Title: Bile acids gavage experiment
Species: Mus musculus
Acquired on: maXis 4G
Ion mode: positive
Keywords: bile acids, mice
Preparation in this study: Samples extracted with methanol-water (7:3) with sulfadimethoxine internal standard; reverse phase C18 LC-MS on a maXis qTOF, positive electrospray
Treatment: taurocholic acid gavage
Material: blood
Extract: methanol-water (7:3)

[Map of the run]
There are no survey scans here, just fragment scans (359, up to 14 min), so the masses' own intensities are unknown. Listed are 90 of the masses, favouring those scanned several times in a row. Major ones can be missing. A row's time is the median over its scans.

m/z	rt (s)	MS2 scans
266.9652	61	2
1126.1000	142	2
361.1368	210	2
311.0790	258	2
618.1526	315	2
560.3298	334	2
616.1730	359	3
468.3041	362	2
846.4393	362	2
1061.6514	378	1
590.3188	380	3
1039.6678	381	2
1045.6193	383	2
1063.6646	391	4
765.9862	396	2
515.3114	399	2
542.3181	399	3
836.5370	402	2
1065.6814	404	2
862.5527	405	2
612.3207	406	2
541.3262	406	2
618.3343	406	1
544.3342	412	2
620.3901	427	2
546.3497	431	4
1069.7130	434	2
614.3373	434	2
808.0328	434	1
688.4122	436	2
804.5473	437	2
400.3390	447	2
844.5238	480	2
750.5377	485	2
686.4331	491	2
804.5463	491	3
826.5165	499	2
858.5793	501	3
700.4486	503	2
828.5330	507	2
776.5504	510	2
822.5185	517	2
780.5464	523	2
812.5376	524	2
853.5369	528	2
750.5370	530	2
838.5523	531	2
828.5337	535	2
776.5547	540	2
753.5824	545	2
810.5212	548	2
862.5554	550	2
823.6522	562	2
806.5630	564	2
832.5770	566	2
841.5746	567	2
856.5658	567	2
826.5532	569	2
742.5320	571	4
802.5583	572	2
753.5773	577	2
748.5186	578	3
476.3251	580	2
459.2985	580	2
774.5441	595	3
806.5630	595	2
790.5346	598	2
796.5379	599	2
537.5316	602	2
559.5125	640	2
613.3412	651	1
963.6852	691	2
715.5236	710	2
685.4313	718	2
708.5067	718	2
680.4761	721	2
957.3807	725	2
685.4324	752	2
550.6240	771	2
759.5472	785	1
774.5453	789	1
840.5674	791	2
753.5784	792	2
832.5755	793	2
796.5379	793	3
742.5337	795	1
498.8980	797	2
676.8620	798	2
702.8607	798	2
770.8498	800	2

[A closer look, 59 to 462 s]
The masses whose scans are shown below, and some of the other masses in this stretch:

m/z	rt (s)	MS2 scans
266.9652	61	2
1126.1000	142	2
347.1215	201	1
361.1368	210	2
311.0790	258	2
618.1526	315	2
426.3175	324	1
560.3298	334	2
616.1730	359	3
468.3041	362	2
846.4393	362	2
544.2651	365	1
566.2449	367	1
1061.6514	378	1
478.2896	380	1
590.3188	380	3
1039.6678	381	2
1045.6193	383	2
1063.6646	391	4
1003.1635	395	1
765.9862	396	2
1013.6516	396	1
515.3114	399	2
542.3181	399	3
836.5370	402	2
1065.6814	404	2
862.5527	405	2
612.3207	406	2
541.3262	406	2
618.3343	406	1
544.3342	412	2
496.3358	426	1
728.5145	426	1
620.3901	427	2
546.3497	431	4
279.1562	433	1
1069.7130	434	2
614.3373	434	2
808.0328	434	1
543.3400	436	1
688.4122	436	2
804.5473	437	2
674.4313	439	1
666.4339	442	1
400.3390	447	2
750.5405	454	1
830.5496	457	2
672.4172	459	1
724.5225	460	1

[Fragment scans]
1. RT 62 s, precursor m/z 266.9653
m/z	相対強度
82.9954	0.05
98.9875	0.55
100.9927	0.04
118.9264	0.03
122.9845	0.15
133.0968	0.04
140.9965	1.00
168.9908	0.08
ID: Tentative composition C3H9O10P2+. The call may need more than this one scan. Much of the strong signal is not assigned to this ion.

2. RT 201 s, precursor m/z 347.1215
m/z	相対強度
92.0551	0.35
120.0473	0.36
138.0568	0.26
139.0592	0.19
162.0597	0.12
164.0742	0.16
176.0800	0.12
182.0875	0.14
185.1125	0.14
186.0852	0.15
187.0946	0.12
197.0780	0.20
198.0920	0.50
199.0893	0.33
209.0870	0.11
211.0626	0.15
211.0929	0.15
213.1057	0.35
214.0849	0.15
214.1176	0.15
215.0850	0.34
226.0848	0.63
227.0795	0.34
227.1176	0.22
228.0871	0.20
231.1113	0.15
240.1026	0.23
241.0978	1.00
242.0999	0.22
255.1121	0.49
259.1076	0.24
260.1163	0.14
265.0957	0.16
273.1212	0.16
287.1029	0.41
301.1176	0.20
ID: Neutral losses: CH2O2 to 301.1176, C2H4O2 to 287.1029. Assigned ions: 255.1121 C15H15N2O2+, 241.0978 C14H13N2O2+, 198.0920 C13H12NO+. Tentative composition C17H19N2O6+. Estimated probability 0.80.

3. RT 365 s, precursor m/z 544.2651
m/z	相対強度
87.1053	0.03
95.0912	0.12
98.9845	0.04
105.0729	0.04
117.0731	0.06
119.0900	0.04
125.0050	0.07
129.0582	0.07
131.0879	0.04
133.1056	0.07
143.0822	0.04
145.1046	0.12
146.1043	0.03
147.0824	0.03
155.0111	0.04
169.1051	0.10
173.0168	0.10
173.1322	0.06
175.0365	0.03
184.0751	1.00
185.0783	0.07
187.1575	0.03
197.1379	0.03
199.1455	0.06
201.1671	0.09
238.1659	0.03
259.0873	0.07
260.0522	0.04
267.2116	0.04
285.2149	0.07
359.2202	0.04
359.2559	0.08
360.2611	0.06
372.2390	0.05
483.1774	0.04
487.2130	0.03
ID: Tentatively the lipid LPS 20:5 (C26H42NO9P, [M+H]+). This scan alone may not settle the call. Estimated probability 0.64.

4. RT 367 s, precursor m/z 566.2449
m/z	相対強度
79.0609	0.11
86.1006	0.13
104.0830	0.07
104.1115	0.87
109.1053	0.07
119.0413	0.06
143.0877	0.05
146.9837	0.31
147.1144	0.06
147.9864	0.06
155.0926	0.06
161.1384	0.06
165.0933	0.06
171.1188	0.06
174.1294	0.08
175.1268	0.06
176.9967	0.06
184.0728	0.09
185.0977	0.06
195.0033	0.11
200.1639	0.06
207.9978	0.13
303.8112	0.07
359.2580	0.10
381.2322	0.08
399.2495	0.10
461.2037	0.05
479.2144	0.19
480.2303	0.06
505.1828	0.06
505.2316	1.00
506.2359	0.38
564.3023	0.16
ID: Appears at about the same time as scan 3, and together they fit one molecule, C26H42NO9P, as [M+H]+ there and [M+Na]+ here. So this ion is probably C26H42NNaO9P+.

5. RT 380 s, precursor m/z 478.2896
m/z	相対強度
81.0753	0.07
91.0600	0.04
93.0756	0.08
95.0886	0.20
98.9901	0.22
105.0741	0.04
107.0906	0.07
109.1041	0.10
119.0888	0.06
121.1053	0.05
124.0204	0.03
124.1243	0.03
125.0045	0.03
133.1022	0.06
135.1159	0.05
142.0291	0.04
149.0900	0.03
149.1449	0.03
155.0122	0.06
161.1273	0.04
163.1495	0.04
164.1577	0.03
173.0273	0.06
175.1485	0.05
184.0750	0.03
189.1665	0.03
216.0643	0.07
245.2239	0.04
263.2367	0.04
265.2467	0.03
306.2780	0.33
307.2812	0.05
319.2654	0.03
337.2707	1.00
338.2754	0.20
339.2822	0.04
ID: Fragment formulas: 306.2780 C20H36NO+, 175.1485 C13H19+, 163.1495 C12H19+, 135.1159 C10H15+, 133.1022 C10H13+. Lipid: LPE 18:2 (C23H44NO7P, [M+H]+). The chain is known only by its carbons and double bonds.

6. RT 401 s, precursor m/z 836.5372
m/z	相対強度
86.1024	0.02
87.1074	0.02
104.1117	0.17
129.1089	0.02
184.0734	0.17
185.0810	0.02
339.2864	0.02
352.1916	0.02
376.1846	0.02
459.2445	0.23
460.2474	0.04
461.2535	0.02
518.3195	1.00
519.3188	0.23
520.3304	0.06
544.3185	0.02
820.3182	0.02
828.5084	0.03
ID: Tentative composition C46H79NO10P+. This ion alone may not settle the call. Estimated probability 0.55.

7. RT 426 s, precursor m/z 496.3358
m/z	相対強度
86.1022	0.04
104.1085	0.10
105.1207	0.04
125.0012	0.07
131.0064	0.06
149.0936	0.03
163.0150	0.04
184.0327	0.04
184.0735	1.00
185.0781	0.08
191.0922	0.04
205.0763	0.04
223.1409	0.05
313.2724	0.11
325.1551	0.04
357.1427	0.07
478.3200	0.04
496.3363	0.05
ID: Fragments: 313.2724 C19H37O3+, 125.0012 C2H6O4P+. Lipid: LPC 16:0 (C24H50NO7P, [M+H]+).

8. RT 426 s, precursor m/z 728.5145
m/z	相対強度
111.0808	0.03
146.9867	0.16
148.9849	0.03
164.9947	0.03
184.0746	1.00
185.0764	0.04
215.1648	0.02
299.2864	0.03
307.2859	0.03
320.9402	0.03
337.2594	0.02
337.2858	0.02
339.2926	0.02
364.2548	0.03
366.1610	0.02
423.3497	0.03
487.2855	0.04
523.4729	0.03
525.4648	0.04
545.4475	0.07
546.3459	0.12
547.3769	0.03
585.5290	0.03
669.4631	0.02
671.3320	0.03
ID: Ion C40H75NO8P+, likely [M+H]+ of C40H74NO8P; structure open. Estimated probability 0.91. Class: Glycerophospholipids.

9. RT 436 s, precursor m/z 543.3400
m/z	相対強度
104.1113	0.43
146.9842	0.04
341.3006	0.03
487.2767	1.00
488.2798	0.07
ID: Probably LPS 18:0, C24H48NO9P, as [M+NH4]+. This ion alone may not settle the call. Estimated probability 0.76.

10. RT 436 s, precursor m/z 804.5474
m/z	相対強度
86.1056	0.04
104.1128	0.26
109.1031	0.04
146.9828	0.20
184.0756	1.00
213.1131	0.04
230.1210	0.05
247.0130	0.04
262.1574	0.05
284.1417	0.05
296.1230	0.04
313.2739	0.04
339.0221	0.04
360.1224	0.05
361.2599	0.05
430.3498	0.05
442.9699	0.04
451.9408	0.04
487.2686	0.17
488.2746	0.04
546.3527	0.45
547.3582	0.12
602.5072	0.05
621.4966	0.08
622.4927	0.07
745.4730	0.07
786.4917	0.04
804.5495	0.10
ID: Fragment formulas: 546.3527 C28H53NO7P+, 430.3498 C31H44N+, 313.2739 C19H37O3+. Probably PC 38:7, C46H78NO8P, as [M+H]+. Estimated probability 0.75.

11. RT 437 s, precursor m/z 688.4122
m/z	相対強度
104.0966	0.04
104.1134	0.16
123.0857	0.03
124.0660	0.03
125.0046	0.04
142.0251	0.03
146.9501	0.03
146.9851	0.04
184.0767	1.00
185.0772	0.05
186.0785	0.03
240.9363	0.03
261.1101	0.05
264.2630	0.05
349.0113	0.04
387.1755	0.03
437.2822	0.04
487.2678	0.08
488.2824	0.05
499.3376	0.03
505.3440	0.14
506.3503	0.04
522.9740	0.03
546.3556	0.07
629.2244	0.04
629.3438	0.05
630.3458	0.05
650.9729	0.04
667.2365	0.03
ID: Fragment formulas: 546.3556 C28H53NO7P+, 505.3440 C30H50O4P+, 487.2678 C21H44O10P+. Tentatively the lipid PS 29:3 (C35H62NO10P, [M+H]+). Estimated probability 0.58.

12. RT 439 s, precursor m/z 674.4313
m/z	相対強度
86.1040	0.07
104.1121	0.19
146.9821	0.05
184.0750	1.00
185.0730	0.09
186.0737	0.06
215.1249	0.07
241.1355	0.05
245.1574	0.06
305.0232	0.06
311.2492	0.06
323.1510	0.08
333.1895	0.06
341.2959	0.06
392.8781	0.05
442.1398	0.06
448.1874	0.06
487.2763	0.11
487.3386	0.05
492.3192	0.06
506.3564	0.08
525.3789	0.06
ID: Candidate ion formulas, none certain: C33H66NNaO9P+, score 0.28.

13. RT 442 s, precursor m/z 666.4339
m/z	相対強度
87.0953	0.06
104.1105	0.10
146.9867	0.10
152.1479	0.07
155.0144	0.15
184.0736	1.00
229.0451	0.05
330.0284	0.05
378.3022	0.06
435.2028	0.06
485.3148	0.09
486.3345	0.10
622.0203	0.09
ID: Tentative composition C33H65NO10P+. This scan alone may not settle the call. Estimated probability 0.78.

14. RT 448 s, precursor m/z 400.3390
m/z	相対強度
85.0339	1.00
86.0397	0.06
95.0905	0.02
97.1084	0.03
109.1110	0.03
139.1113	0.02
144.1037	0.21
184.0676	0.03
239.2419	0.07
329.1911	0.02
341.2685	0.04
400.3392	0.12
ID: Ion formula C23H46NO4+; adduct and structure open. This scan alone may not settle the call. Much of the strong signal is not assigned to this ion.

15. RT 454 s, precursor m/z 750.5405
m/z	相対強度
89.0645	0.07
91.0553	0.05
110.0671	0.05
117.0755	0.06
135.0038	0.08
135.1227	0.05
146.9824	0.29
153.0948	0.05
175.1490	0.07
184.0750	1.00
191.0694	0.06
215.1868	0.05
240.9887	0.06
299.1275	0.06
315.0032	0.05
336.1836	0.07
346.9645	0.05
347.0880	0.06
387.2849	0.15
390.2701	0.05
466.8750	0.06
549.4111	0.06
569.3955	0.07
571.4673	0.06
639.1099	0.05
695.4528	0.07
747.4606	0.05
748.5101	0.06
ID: Tentative composition C43H77NO7P+. Estimated probability 0.75. Class: Glycerophospholipids.

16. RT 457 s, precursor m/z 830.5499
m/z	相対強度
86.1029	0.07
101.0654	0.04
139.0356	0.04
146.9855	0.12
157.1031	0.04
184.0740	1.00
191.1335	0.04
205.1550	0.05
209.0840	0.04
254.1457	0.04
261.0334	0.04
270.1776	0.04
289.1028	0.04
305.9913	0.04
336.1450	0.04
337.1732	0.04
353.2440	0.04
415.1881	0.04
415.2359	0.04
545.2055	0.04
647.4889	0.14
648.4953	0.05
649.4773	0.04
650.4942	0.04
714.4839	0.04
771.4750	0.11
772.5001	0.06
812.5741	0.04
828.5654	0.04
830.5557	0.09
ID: Peaks explained: 647.4889 C39H67O7+, 353.2440 C17H38O5P+, 289.1028 C23H13+, 146.9855 C4H4O4P+. Tentative composition C44H81NO11P+. Estimated probability 0.83. Class: Glycerophospholipids.

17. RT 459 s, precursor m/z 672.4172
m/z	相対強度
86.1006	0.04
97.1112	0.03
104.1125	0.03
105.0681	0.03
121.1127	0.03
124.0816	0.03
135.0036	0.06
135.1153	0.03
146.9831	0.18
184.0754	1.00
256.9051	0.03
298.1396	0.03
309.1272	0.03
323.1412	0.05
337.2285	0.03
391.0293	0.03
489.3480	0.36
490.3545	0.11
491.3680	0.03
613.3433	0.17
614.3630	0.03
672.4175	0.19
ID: Tentative composition C33H64NNaO9P+. Estimated probability 0.63.

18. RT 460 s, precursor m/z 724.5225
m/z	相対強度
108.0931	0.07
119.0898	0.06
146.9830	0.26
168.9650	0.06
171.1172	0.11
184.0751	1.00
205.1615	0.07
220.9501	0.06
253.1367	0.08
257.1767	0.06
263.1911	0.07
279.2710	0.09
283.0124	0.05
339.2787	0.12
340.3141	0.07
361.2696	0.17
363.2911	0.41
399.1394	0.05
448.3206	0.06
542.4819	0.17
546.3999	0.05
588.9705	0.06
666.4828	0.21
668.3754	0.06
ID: Assigned product ions: 666.4828 C38H69NO6P+, 448.3206 C23H47NO5P+, 363.2911 C23H39O3+, 257.1767 C14H25O4+, 171.1172 C13H15+. Tentative composition C41H75NO7P+. Estimated probability 0.77. Class: Glycerophospholipids.

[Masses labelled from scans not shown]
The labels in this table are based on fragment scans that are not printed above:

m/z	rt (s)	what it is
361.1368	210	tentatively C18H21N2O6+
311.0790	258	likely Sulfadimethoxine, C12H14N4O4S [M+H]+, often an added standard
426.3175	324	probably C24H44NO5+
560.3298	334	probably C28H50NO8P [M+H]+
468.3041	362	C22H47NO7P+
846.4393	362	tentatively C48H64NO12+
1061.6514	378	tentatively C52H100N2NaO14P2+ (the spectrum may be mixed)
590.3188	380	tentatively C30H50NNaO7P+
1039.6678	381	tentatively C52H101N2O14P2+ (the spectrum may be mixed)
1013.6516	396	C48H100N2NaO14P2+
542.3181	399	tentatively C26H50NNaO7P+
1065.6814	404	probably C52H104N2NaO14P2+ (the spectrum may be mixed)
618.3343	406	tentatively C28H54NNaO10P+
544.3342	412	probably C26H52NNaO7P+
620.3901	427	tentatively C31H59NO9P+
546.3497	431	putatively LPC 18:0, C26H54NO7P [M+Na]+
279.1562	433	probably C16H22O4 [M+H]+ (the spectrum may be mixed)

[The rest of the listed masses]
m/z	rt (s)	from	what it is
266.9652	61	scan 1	tentatively C3H9O10P2+ (the spectrum may be mixed)
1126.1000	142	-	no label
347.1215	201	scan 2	tentatively C17H19N2O6+
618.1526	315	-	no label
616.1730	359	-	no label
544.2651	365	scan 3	tentatively LPS 20:5, C26H42NO9P [M+H]+
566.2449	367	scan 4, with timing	probably [M+Na]+ of the molecule that gives 544.2651 (tentatively LPS 20:5)
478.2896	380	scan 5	LPE 18:2, C23H44NO7P [M+H]+
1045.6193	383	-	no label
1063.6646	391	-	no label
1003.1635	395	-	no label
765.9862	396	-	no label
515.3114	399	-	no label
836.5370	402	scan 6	tentatively C46H79NO10P+
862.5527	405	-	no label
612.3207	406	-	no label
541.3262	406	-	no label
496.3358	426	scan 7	LPC 16:0, C24H50NO7P [M+H]+
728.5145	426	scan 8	probably C40H74NO8P [M+H]+
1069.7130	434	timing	probably [2M+Na]+ of the molecule that gives 546.3497 (putatively LPC 18:0)
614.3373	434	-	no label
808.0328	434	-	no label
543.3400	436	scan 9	likely LPS 18:0, C24H48NO9P [M+NH4]+
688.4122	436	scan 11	tentatively PS 29:3, C35H62NO10P [M+H]+
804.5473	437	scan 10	likely PC 38:7, C46H78NO8P [M+H]+
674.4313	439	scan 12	no label
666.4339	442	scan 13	tentatively C33H65NO10P+
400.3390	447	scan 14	probably C23H46NO4+ (the spectrum may be mixed)
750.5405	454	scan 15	tentatively C43H77NO7P+
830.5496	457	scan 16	tentatively C44H81NO11P+
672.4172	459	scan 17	tentatively C33H64NNaO9P+
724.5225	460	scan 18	tentatively C41H75NO7P+

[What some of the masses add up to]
- At 365 s, 2 masses probably come from one molecule, tentatively LPS 20:5 (C26H42NO9P): 544.2651 [M+H]+ and 566.2449 [M+Na]+.
- At 431 s, 2 masses probably come from one molecule, putatively LPC 18:0 (C26H54NO7P): 546.3497 [M+Na]+ and 1069.7130 [2M+Na]+.